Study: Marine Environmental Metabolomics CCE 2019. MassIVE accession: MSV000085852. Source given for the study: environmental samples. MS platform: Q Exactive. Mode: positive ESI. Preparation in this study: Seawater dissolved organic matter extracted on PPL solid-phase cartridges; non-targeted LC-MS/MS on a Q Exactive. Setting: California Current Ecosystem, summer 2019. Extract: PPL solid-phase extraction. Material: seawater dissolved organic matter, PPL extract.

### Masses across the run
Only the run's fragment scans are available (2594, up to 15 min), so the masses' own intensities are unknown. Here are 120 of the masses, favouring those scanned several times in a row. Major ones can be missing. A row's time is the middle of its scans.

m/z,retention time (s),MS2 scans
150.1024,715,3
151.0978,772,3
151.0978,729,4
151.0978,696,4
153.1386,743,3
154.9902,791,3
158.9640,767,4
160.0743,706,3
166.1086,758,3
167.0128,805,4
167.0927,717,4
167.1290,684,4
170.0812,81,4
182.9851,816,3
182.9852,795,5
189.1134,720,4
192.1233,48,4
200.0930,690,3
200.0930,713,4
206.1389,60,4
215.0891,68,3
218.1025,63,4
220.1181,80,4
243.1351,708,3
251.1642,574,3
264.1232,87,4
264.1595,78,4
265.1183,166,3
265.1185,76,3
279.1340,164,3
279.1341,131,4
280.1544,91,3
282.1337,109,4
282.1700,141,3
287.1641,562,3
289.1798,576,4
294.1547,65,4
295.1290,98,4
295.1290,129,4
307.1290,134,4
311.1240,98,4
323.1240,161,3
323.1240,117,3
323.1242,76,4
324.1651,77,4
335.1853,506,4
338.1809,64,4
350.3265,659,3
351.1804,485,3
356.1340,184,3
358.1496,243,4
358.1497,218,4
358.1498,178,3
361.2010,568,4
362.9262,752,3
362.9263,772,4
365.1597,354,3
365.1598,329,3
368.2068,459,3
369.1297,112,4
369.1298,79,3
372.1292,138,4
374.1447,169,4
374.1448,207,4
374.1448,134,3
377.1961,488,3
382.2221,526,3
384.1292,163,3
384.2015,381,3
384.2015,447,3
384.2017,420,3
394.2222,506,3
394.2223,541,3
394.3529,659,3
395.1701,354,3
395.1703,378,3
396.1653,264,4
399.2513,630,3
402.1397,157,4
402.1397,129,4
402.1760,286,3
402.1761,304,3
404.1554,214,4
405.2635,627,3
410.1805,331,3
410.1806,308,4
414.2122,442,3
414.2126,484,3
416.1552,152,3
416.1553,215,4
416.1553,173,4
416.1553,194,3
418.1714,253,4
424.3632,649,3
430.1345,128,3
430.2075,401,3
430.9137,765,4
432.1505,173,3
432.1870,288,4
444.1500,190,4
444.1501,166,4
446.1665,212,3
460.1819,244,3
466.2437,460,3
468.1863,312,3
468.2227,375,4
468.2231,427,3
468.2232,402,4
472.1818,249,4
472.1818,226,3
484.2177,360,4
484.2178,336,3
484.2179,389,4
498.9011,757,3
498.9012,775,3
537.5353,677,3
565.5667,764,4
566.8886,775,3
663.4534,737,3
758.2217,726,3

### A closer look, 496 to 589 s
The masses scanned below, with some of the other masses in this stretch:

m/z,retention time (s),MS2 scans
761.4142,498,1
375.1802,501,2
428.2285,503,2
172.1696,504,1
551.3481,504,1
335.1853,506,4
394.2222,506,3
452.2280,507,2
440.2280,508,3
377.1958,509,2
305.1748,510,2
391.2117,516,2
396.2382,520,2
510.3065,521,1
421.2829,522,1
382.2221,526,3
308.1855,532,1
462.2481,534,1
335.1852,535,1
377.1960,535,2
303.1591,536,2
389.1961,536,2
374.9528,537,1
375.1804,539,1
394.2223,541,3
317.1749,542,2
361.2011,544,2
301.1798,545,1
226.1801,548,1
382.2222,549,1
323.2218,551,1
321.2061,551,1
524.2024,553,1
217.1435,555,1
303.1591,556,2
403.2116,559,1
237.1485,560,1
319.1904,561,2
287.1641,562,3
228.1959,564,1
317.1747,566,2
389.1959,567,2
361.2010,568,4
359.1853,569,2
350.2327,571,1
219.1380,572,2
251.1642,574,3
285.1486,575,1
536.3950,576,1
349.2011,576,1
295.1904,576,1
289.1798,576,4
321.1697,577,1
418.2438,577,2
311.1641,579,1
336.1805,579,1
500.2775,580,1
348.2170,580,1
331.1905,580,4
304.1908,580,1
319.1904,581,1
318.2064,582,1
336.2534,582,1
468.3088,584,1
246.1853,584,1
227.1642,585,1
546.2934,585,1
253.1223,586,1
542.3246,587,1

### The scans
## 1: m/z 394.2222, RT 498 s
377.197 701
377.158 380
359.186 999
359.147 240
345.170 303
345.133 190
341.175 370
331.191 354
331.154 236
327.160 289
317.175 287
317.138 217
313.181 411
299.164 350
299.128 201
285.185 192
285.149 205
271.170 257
Likely formula C21H28O6 ([M+NH4]+, ion C21H32NO6+).
Peak assignments: 271.170 C18H23O2+ (loss of C3H9NO4) | 285.149 C18H21O3+ | 285.185 C19H25O2+ (loss of C2H7NO4) | 299.128 C18H19O4+ | 299.164 C19H23O3+ | 313.181 C20H25O3+ | 317.138 C18H21O5+ | 317.175 C19H25O4+ (loss of C2H7NO2) | 327.160 C20H23O4+ | 331.154 C19H23O5+ | 331.191 C20H27O4+ (loss of CH5NO2) | 341.175 C21H25O4+ (loss of 2 H2O + NH3) | 345.170 C20H25O5+ | 359.186 C21H27O5+ (loss of H2O + NH3) | 377.197 C21H29O6+ (loss of NH3)

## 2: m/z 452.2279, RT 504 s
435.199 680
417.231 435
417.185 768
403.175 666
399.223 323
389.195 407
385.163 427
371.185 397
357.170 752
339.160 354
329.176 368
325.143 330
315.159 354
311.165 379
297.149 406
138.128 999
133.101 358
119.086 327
Ion formula C23H34NO8+; adduct and structure open.
Peak assignments: 119.086 C9H11+ | 133.101 C10H13+ | 311.165 C20H23O3+ | 315.159 C19H23O4+ (loss of C4H11NO4) | 325.143 C20H21O4+ | 329.176 C20H25O4+ (loss of C3H9NO4) | 339.160 C21H23O4+ | 357.170 C21H25O5+ | 371.185 C22H27O5+ | 403.175 C22H27O7+

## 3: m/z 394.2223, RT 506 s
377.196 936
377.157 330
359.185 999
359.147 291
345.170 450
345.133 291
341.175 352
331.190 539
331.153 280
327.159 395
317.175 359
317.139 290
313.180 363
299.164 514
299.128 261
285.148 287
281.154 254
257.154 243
Likely formula C21H28O6 ([M+NH4]+, ion C21H32NO6+).
Peak assignments: 257.154 C17H21O2+ (loss of C4H11NO4) | 281.154 C19H21O2+ | 285.148 C18H21O3+ | 299.128 C18H19O4+ | 299.164 C19H23O3+ | 313.180 C20H25O3+ | 317.139 C18H21O5+ | 317.175 C19H25O4+ (loss of C2H7NO2) | 327.159 C20H23O4+ | 331.190 C20H27O4+ (loss of CH5NO2) | 341.175 C21H25O4+ (loss of 2 H2O + NH3) | 345.170 C20H25O5+ | 359.185 C21H27O5+ (loss of H2O + NH3) | 377.196 C21H29O6+ (loss of NH3)

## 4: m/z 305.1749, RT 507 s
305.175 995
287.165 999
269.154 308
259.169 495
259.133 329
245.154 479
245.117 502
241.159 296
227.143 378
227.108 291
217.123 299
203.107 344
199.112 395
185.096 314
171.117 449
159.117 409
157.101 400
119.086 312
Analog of parthenolide (C=C1C(=O)OC2C1CCC(C)=CCCC1(C)OC21); mass difference +56.0262, +C3H4O. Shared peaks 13, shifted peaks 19. Ion C18H25O4+, neutral C18H24O4. The scaffold is a hypothesis.
Peak assignments: 119.086 C9H11+ (loss of C9H14O4) | 157.101 C12H13+ (loss of C6H12O4) | 159.117 C12H15+ (loss of C6H10O4) | 171.117 C13H15+ (loss of C5H10O4) | 185.096 C13H13O+ (loss of C5H12O3) | 199.112 C14H15O+ (loss of C4H10O3) | 203.107 C13H15O2+ (loss of C5H10O2) | 217.123 C14H17O2+ (loss of C4H8O2) | 227.108 C15H15O2+ | 227.143 C16H19O+ (loss of C2H6O3) | 241.159 C17H21O+ (loss of CH2O2 + H2O) | 245.117 C15H17O3+ (loss of C3H8O) | 245.154 C16H21O2+ (loss of C2H4O2) | 259.133 C16H19O3+ (loss of C2H6O) | 259.169 C17H23O2+ (loss of CH2O2) | 269.154 C18H21O2+ (loss of 2 H2O) | 287.165 C18H23O3+ (loss of H2O) | 305.175 precursor

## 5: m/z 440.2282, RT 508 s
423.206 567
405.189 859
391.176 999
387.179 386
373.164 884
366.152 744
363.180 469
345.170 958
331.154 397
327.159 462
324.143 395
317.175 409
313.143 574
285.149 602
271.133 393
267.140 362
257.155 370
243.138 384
Ion formula C22H34NO8+; adduct and structure open.
Peak assignments: 243.138 C16H19O2+ (loss of C6H15NO6) | 257.155 C17H21O2+ (loss of C5H13NO6) | 313.143 C19H21O4+ | 317.175 C19H25O4+ (loss of C3H9NO4) | 327.159 C20H23O4+ | 331.154 C19H23O5+ | 345.170 C20H25O5+ | 363.180 C20H27O6+ (loss of C2H7NO2) | 391.176 C21H27O7+

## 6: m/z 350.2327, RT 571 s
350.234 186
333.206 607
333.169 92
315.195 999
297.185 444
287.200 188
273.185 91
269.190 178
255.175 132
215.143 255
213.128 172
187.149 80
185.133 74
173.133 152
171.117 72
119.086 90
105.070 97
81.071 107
Ion formula C20H32NO4+; adduct and structure open.
Peak assignments: 81.071 C6H9+ | 105.070 C8H9+ | 119.086 C9H11+ | 171.117 C13H15+ (loss of C7H17NO4) | 173.133 C13H17+ (loss of C7H15NO4) | 185.133 C14H17+ (loss of C6H15NO4) | 187.149 C14H19+ (loss of C6H13NO4) | 215.143 C15H19O+ (loss of C5H13NO3) | 255.175 C18H23O+ | 269.190 C19H25O+ | 273.185 C18H25O2+ (loss of C2H7NO2) | 287.200 C19H27O2+ (loss of CH5NO2) | 297.185 C20H25O2+ (loss of 2 H2O + NH3) | 315.195 C20H27O3+ (loss of H2O + NH3) | 333.206 C20H29O4+ (loss of NH3) | 350.234 precursor

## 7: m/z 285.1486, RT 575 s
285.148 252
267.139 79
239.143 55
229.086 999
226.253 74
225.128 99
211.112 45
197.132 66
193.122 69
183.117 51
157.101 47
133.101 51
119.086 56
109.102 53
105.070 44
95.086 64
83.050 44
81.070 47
Ion formula C18H21O3+; adduct and structure open.
Peak assignments: 81.070 C6H9+ | 83.050 C5H7O+ | 95.086 C7H11+ (loss of C11H10O3) | 105.070 C8H9+ (loss of C10H12O3) | 109.102 C8H13+ (loss of C10H8O3) | 119.086 C9H11+ (loss of C9H10O3) | 133.101 C10H13+ (loss of C8H8O3) | 157.101 C12H13+ (loss of C6H8O3) | 183.117 C14H15+ (loss of C4H6O3) | 193.122 C12H17O2+ (loss of C6H4O) | 197.132 C15H17+ (loss of C3H4O3) | 211.112 C15H15O+ (loss of C3H6O2) | 225.128 C16H17O+ (loss of C2H4O2) | 229.086 C14H13O3+ (loss of C4H8) | 239.143 C17H19O+ (loss of CH2O2) | 267.139 C18H19O2+ (loss of H2O) | 285.148 precursor

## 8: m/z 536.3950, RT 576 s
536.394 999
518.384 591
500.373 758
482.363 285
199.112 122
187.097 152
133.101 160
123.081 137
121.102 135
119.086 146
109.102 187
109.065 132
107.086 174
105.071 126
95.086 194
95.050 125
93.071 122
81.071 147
Likely formula C31H53NO6 ([M+H]+, ion C31H54NO6+).
Peak assignments: 81.071 C6H9+ | 93.071 C7H9+ | 95.050 C6H7O+ | 95.086 C7H11+ | 105.071 C8H9+ | 107.086 C8H11+ | 109.065 C7H9O+ | 109.102 C8H13+ | 119.086 C9H11+ | 121.102 C9H13+ | 123.081 C8H11O+ | 133.101 C10H13+ | 187.097 C9H15O4+ | 199.112 C14H15O+ | 482.363 C31H48NO3+ (loss of 3 H2O) | 500.373 C31H50NO4+ (loss of 2 H2O) | 518.384 C31H52NO5+ (loss of H2O) | 536.394 precursor

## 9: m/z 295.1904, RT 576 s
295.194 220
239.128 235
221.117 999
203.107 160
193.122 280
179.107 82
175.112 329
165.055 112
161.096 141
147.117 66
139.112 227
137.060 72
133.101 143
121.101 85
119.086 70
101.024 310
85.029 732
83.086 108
Likely formula C17H26O4 ([M+H]+, ion C17H27O4+).
Peak assignments: 83.086 C6H11+ | 85.029 C4H5O2+ | 101.024 C4H5O3+ (loss of C13H22O) | 119.086 C9H11+ (loss of C8H16O4) | 121.101 C9H13+ (loss of C8H14O4) | 133.101 C10H13+ (loss of C7H14O4) | 137.060 C8H9O2+ (loss of C9H18O2) | 139.112 C9H15O+ (loss of C8H12O3) | 147.117 C11H15+ (loss of C6H12O4) | 161.096 C11H13O+ (loss of C6H14O3) | 165.055 C9H9O3+ (loss of C8H18O) | 175.112 C12H15O+ (loss of C5H12O3) | 179.107 C11H15O2+ (loss of C6H12O2) | 193.122 C12H17O2+ (loss of C5H10O2) | 221.117 C13H17O3+ (loss of C4H10O) | 239.128 C13H19O4+ (loss of C4H8) | 295.194 precursor

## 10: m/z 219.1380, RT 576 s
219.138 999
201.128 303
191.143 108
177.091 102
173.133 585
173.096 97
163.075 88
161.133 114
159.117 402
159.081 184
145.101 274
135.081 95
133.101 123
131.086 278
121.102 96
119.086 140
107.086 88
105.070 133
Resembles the [M+H-H2O]+ spectrum of parthenolide (C=C1C(=O)OC2C1CCC(C)=CCCC1(C)OC21, m/z 231.1380); the precursor differs by -C. (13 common, 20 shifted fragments) Ion formula C14H19O2+. The link is tentative.
Peak assignments: 105.070 C8H9+ (loss of C6H10O2) | 107.086 C8H11+ (loss of C6H8O2) | 119.086 C9H11+ (loss of C5H8O2) | 121.102 C9H13+ (loss of C5H6O2) | 131.086 C10H11+ (loss of C4H8O2) | 133.101 C10H13+ (loss of C4H6O2) | 135.081 C9H11O+ (loss of C5H8O) | 145.101 C11H13+ (loss of C3H6O2) | 159.081 C11H11O+ (loss of C3H8O) | 159.117 C12H15+ (loss of C2H4O2) | 163.075 C10H11O2+ (loss of C4H8) | 173.096 C12H13O+ (loss of C2H6O) | 173.133 C13H17+ (loss of CH2O2) | 177.091 C11H13O2+ (loss of C3H6) | 191.143 C13H19O+ (loss of CO) | 201.128 C14H17O+ (loss of H2O) | 219.138 precursor

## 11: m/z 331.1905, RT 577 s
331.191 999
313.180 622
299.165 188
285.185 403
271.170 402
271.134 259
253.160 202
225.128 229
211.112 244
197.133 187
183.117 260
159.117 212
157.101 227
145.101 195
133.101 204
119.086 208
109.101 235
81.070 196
Ion formula C20H27O4+; adduct and structure open.
Peak assignments: 81.070 C6H9+ | 109.101 C8H13+ | 119.086 C9H11+ | 133.101 C10H13+ (loss of C10H14O4) | 145.101 C11H13+ (loss of C9H14O4) | 157.101 C12H13+ (loss of C8H14O4) | 159.117 C12H15+ (loss of C8H12O4) | 183.117 C14H15+ (loss of C6H12O4) | 197.133 C15H17+ (loss of C5H10O4) | 211.112 C15H15O+ (loss of C5H12O3) | 225.128 C16H17O+ (loss of C4H10O3) | 253.160 C18H21O+ (loss of C2H6O3) | 271.134 C17H19O3+ (loss of C3H8O) | 271.170 C18H23O2+ (loss of C2H4O2) | 285.185 C19H25O2+ (loss of CH2O2) | 299.165 C19H23O3+ (loss of CH4O) | 313.180 C20H25O3+ (loss of H2O) | 331.191 precursor

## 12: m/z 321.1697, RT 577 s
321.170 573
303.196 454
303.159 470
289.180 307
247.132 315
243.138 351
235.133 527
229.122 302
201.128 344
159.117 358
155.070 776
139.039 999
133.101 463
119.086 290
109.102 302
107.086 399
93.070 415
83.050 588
Ion formula C18H25O5+; adduct and structure open.
Peak assignments: 83.050 C5H7O+ | 93.070 C7H9+ | 107.086 C8H11+ | 109.102 C8H13+ | 119.086 C9H11+ | 133.101 C10H13+ (loss of C8H12O5) | 139.039 C7H7O3+ (loss of C11H18O2) | 155.070 C8H11O3+ (loss of C10H14O2) | 159.117 C12H15+ (loss of C6H10O5) | 201.128 C14H17O+ (loss of C4H8O4) | 229.122 C15H17O2+ (loss of C3H8O3) | 235.133 C14H19O3+ (loss of C4H6O2) | 243.138 C16H19O2+ (loss of C2H6O3) | 303.159 C18H23O4+ (loss of H2O) | 321.170 precursor

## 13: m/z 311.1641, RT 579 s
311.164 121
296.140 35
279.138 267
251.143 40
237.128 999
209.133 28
Ion formula C20H23O3+; adduct and structure open.
Peak assignments: 237.128 C17H17O+ (loss of C3H6O2) | 251.143 C18H19O+ (loss of C2H4O2) | 279.138 C19H19O2+ (loss of CH4O) | 311.164 precursor

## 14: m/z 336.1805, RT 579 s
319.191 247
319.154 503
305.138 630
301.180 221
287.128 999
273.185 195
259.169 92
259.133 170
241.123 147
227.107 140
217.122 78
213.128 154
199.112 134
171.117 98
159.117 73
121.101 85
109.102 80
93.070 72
Likely formula C18H22O5 ([M+NH4]+, ion C18H26NO5+).
Peak assignments: 93.070 C7H9+ | 109.102 C8H13+ | 121.101 C9H13+ | 159.117 C12H15+ (loss of C6H11NO5) | 171.117 C13H15+ (loss of C5H11NO5) | 199.112 C14H15O+ (loss of C4H11NO4) | 213.128 C15H17O+ (loss of C3H9NO4) | 227.107 C15H15O2+ | 241.123 C16H17O2+ | 259.133 C16H19O3+ (loss of C2H7NO2) | 259.169 C17H23O2+ (loss of CH3NO3) | 287.128 C17H19O4+ | 305.138 C17H21O5+ (loss of CH5N) | 319.154 C18H23O5+ (loss of NH3)

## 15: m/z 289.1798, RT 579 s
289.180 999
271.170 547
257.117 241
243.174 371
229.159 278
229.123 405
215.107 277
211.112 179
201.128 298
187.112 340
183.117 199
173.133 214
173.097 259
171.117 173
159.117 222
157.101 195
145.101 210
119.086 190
Ion formula C18H25O3+; adduct and structure open.
Peak assignments: 119.086 C9H11+ (loss of C9H14O3) | 145.101 C11H13+ (loss of C7H12O3) | 157.101 C12H13+ (loss of C6H12O3) | 159.117 C12H15+ (loss of C6H10O3) | 171.117 C13H15+ (loss of C5H10O3) | 173.097 C12H13O+ (loss of C6H12O2) | 173.133 C13H17+ (loss of C5H8O3) | 183.117 C14H15+ (loss of C4H10O3) | 187.112 C13H15O+ (loss of C5H10O2) | 201.128 C14H17O+ (loss of C4H8O2) | 211.112 C15H15O+ | 215.107 C14H15O2+ (loss of C4H10O) | 229.123 C15H17O2+ (loss of C3H8O) | 229.159 C16H21O+ (loss of C2H4O2) | 243.174 C17H23O+ (loss of CH2O2) | 271.170 C18H23O2+ (loss of H2O) | 289.180 precursor

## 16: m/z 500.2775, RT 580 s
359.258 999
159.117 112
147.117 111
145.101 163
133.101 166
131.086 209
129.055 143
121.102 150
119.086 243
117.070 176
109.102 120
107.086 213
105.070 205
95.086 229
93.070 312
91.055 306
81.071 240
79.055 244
Lipid: LPE 20:5 (C25H42NO7P, [M+H]+). The chain is known only by its carbons and double bonds.
Peak assignments: 79.055 C6H7+ | 81.071 C6H9+ | 91.055 C7H7+ | 93.070 C7H9+ | 95.086 C7H11+ | 105.070 C8H9+ | 107.086 C8H11+ | 109.102 C8H13+ | 117.070 C9H9+ | 119.086 C9H11+ | 121.102 C9H13+ | 129.055 C6H9O3+ | 131.086 C10H11+ | 133.101 C10H13+ | 145.101 C11H13+ | 147.117 C11H15+ | 159.117 C12H15+ | 359.258 C23H35O3+ (loss of C2H8NO4P)

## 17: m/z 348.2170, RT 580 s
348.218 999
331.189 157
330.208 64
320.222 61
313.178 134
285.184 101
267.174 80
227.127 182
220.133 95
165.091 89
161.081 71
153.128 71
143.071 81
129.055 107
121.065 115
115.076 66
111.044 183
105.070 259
Ion formula C20H30NO4+; adduct and structure open.
Peak assignments: 105.070 C8H9+ | 111.044 C6H7O2+ | 115.076 C6H11O2+ | 121.065 C8H9O+ | 129.055 C6H9O3+ | 143.071 C7H11O3+ | 153.128 C10H17O+ (loss of C10H13NO3) | 161.081 C7H13O4+ (loss of C13H17N) | 165.091 C10H13O2+ (loss of C10H17NO2) | 220.133 C13H18NO2+ (loss of C7H12O2) | 227.127 C12H19O4+ (loss of C8H11N) | 267.174 C19H23O+ | 320.222 C19H30NO3+ (loss of CO) | 330.208 C20H28NO3+ (loss of H2O) | 348.218 precursor

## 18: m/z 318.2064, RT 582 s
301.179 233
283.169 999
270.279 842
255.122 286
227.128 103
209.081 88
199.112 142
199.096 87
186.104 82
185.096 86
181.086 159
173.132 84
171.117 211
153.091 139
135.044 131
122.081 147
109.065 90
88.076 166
Likely formula C19H24O3 ([M+NH4]+, ion C19H28NO3+).
Peak assignments: 109.065 C7H9O+ | 135.044 C8H7O2+ (loss of C11H21NO) | 153.091 C9H13O2+ (loss of C10H15NO) | 171.117 C13H15+ (loss of C6H13NO3) | 173.132 C13H17+ (loss of C6H11NO3) | 181.086 C10H13O3+ (loss of C9H15N) | 185.096 C13H13O+ (loss of C6H15NO2) | 199.112 C14H15O+ (loss of C5H13NO2) | 283.169 C19H23O2+ (loss of H2O + NH3)

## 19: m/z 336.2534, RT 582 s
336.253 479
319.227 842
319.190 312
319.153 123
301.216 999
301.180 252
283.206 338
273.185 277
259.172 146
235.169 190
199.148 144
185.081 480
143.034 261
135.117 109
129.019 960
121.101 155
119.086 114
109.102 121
Likely formula C20H30O3 ([M+NH4]+, ion C20H34NO3+).
Peak assignments: 109.102 C8H13+ | 119.086 C9H11+ | 121.101 C9H13+ | 135.117 C10H15+ | 235.169 C15H23O2+ (loss of C5H11NO) | 273.185 C18H25O2+ | 283.206 C20H27O+ (loss of 2 H2O + NH3) | 301.216 C20H29O2+ (loss of H2O + NH3) | 319.227 C20H31O3+ (loss of NH3) | 336.253 precursor

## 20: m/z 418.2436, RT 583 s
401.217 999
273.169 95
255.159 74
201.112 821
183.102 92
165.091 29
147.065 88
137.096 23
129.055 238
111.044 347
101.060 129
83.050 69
Ion formula C20H36NO8+; adduct and structure open.
Peak assignments: 83.050 C5H7O+ | 101.060 C5H9O2+ | 111.044 C6H7O2+ | 129.055 C6H9O3+ | 147.065 C6H11O4+ | 183.102 C10H15O3+ | 201.112 C10H17O4+ | 255.159 C14H23O4+ (loss of C6H13NO4) | 273.169 C14H25O5+ (loss of C6H11NO3) | 401.217 C20H33O8+ (loss of NH3)

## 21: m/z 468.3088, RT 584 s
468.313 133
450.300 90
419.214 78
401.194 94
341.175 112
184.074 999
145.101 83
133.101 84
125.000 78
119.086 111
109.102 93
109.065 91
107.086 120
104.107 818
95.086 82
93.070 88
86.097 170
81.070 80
Fragments are those of a lysophosphatidylcholine. Mass fits LPC 14:0, C22H46NO7P, as [M+H]+. Branching and the place of the chain on the backbone are not determined.
Peak assignments: 81.070 C6H9+ | 86.097 C5H12N+ | 93.070 C7H9+ | 95.086 C7H11+ | 104.107 C5H14NO+ | 107.086 C8H11+ | 109.065 C7H9O+ | 109.102 C8H13+ | 119.086 C9H11+ | 125.000 C2H6O4P+ | 133.101 C10H13+ | 145.101 C11H13+ | 184.074 C5H15NO4P+ | 450.300 C22H45NO6P+ (loss of H2O) | 468.313 precursor

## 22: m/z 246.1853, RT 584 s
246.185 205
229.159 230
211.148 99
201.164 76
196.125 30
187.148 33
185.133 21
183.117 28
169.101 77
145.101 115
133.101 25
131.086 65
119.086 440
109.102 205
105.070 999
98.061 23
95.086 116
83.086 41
Ion formula C16H24NO+; adduct and structure open.
Peak assignments: 83.086 C6H11+ (loss of C10H13NO) | 95.086 C7H11+ (loss of C9H13NO) | 105.070 C8H9+ (loss of C8H15NO) | 109.102 C8H13+ (loss of C8H11NO) | 119.086 C9H11+ (loss of C7H13NO) | 131.086 C10H11+ (loss of C6H13NO) | 145.101 C11H13+ (loss of C5H11NO) | 169.101 C13H13+ | 201.164 C15H21+ (loss of CH3NO) | 211.148 C16H19+ (loss of H2O + NH3) | 229.159 C16H21O+ (loss of NH3) | 246.185 precursor

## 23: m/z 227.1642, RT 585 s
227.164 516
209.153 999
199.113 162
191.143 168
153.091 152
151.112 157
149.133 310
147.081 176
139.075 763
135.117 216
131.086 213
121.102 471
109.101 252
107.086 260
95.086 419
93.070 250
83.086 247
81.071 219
Ion formula C13H23O3+; adduct and structure open.
Peak assignments: 81.071 C6H9+ (loss of C7H14O3) | 83.086 C6H11+ (loss of C7H12O3) | 93.070 C7H9+ (loss of C6H14O3) | 95.086 C7H11+ (loss of C6H12O3) | 107.086 C8H11+ (loss of C5H12O3) | 109.101 C8H13+ (loss of C5H10O3) | 121.102 C9H13+ (loss of C4H10O3) | 131.086 C10H11+ | 135.117 C10H15+ (loss of C3H8O3) | 139.075 C8H11O2+ (loss of C5H12O) | 147.081 C10H11O+ | 149.133 C11H17+ (loss of C2H6O3) | 151.112 C10H15O+ (loss of C3H8O2) | 153.091 C9H13O2+ (loss of C4H10O) | 191.143 C13H19O+ (loss of 2 H2O) | 209.153 C13H21O2+ (loss of H2O) | 227.164 precursor

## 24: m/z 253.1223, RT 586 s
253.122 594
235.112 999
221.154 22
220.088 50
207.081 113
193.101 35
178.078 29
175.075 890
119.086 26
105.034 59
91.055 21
Ion formula C17H17O2+; adduct and structure open.
Peak assignments: 105.034 C7H5O+ (loss of C10H12O) | 175.075 C11H11O2+ (loss of C6H6) | 207.081 C15H11O+ (loss of C2H6O) | 235.112 C17H15O+ (loss of H2O) | 253.122 precursor

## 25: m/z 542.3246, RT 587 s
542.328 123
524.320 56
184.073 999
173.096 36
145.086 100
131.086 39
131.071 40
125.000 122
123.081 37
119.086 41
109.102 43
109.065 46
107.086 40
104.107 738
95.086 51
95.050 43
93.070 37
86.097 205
Fragments are those of a lysophosphatidylcholine. Mass fits LPC 20:5, C28H48NO7P, as [M+H]+. The chain is known only by its carbons and double bonds.
Peak assignments: 86.097 C5H12N+ | 95.050 C6H7O+ | 95.086 C7H11+ | 104.107 C5H14NO+ | 109.065 C7H9O+ | 109.102 C8H13+ | 119.086 C9H11+ | 125.000 C2H6O4P+ | 131.071 C6H11O3+ | 145.086 C7H13O3+ | 184.073 C5H15NO4P+ | 542.328 precursor

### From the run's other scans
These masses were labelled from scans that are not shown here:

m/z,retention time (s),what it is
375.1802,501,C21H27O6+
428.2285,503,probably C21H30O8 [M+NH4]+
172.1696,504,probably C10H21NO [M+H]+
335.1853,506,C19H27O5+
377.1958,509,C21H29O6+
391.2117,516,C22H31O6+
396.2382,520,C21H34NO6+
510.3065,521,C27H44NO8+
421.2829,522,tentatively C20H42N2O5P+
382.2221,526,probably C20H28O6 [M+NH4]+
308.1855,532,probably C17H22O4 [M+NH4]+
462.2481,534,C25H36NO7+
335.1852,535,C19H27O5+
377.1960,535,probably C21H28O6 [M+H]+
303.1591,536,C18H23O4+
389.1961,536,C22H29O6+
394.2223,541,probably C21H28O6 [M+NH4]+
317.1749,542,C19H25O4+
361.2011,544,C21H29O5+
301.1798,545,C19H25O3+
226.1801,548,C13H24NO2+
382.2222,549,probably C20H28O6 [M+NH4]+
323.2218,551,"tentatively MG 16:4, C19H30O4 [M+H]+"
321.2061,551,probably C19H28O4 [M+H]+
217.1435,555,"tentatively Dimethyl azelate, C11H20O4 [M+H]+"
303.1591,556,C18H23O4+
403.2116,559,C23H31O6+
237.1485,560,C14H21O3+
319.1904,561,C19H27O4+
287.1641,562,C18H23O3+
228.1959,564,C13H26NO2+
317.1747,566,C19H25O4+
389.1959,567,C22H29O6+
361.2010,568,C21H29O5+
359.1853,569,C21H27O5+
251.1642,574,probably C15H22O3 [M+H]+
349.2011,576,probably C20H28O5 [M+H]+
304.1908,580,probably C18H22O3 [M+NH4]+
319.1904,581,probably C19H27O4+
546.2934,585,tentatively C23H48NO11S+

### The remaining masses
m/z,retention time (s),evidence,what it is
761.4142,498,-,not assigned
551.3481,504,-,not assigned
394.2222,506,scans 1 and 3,probably C21H28O6 [M+NH4]+
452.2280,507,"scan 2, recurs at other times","C23H34NO8+ (perhaps background, or a peak's tail)"
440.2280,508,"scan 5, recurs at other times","C22H34NO8+ (perhaps background, or a peak's tail)"
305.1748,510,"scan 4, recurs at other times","C18H25O4+ (perhaps background, or a peak's tail)"
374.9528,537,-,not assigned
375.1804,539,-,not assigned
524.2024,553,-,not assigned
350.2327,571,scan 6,C20H32NO4+
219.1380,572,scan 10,C14H19O2+
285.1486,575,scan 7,C18H21O3+
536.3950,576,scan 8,probably C31H53NO6 [M+H]+
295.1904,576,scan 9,probably C17H26O4 [M+H]+
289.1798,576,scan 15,C18H25O3+
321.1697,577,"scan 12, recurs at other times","C18H25O5+ (perhaps background, or a peak's tail)"
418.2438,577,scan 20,C20H36NO8+
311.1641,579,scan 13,C20H23O3+
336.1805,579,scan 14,probably C18H22O5 [M+NH4]+
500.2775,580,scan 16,"LPE 20:5, C25H42NO7P [M+H]+"
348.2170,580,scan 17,C20H30NO4+
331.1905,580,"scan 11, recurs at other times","C20H27O4+ (perhaps background, or a peak's tail)"
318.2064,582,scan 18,probably C19H24O3 [M+NH4]+
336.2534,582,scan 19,probably C20H30O3 [M+NH4]+
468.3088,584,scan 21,"LPC 14:0, C22H46NO7P [M+H]+"
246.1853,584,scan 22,C16H24NO+
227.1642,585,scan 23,C13H23O3+
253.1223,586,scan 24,C17H17O2+
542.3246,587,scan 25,"LPC 20:5, C28H48NO7P [M+H]+"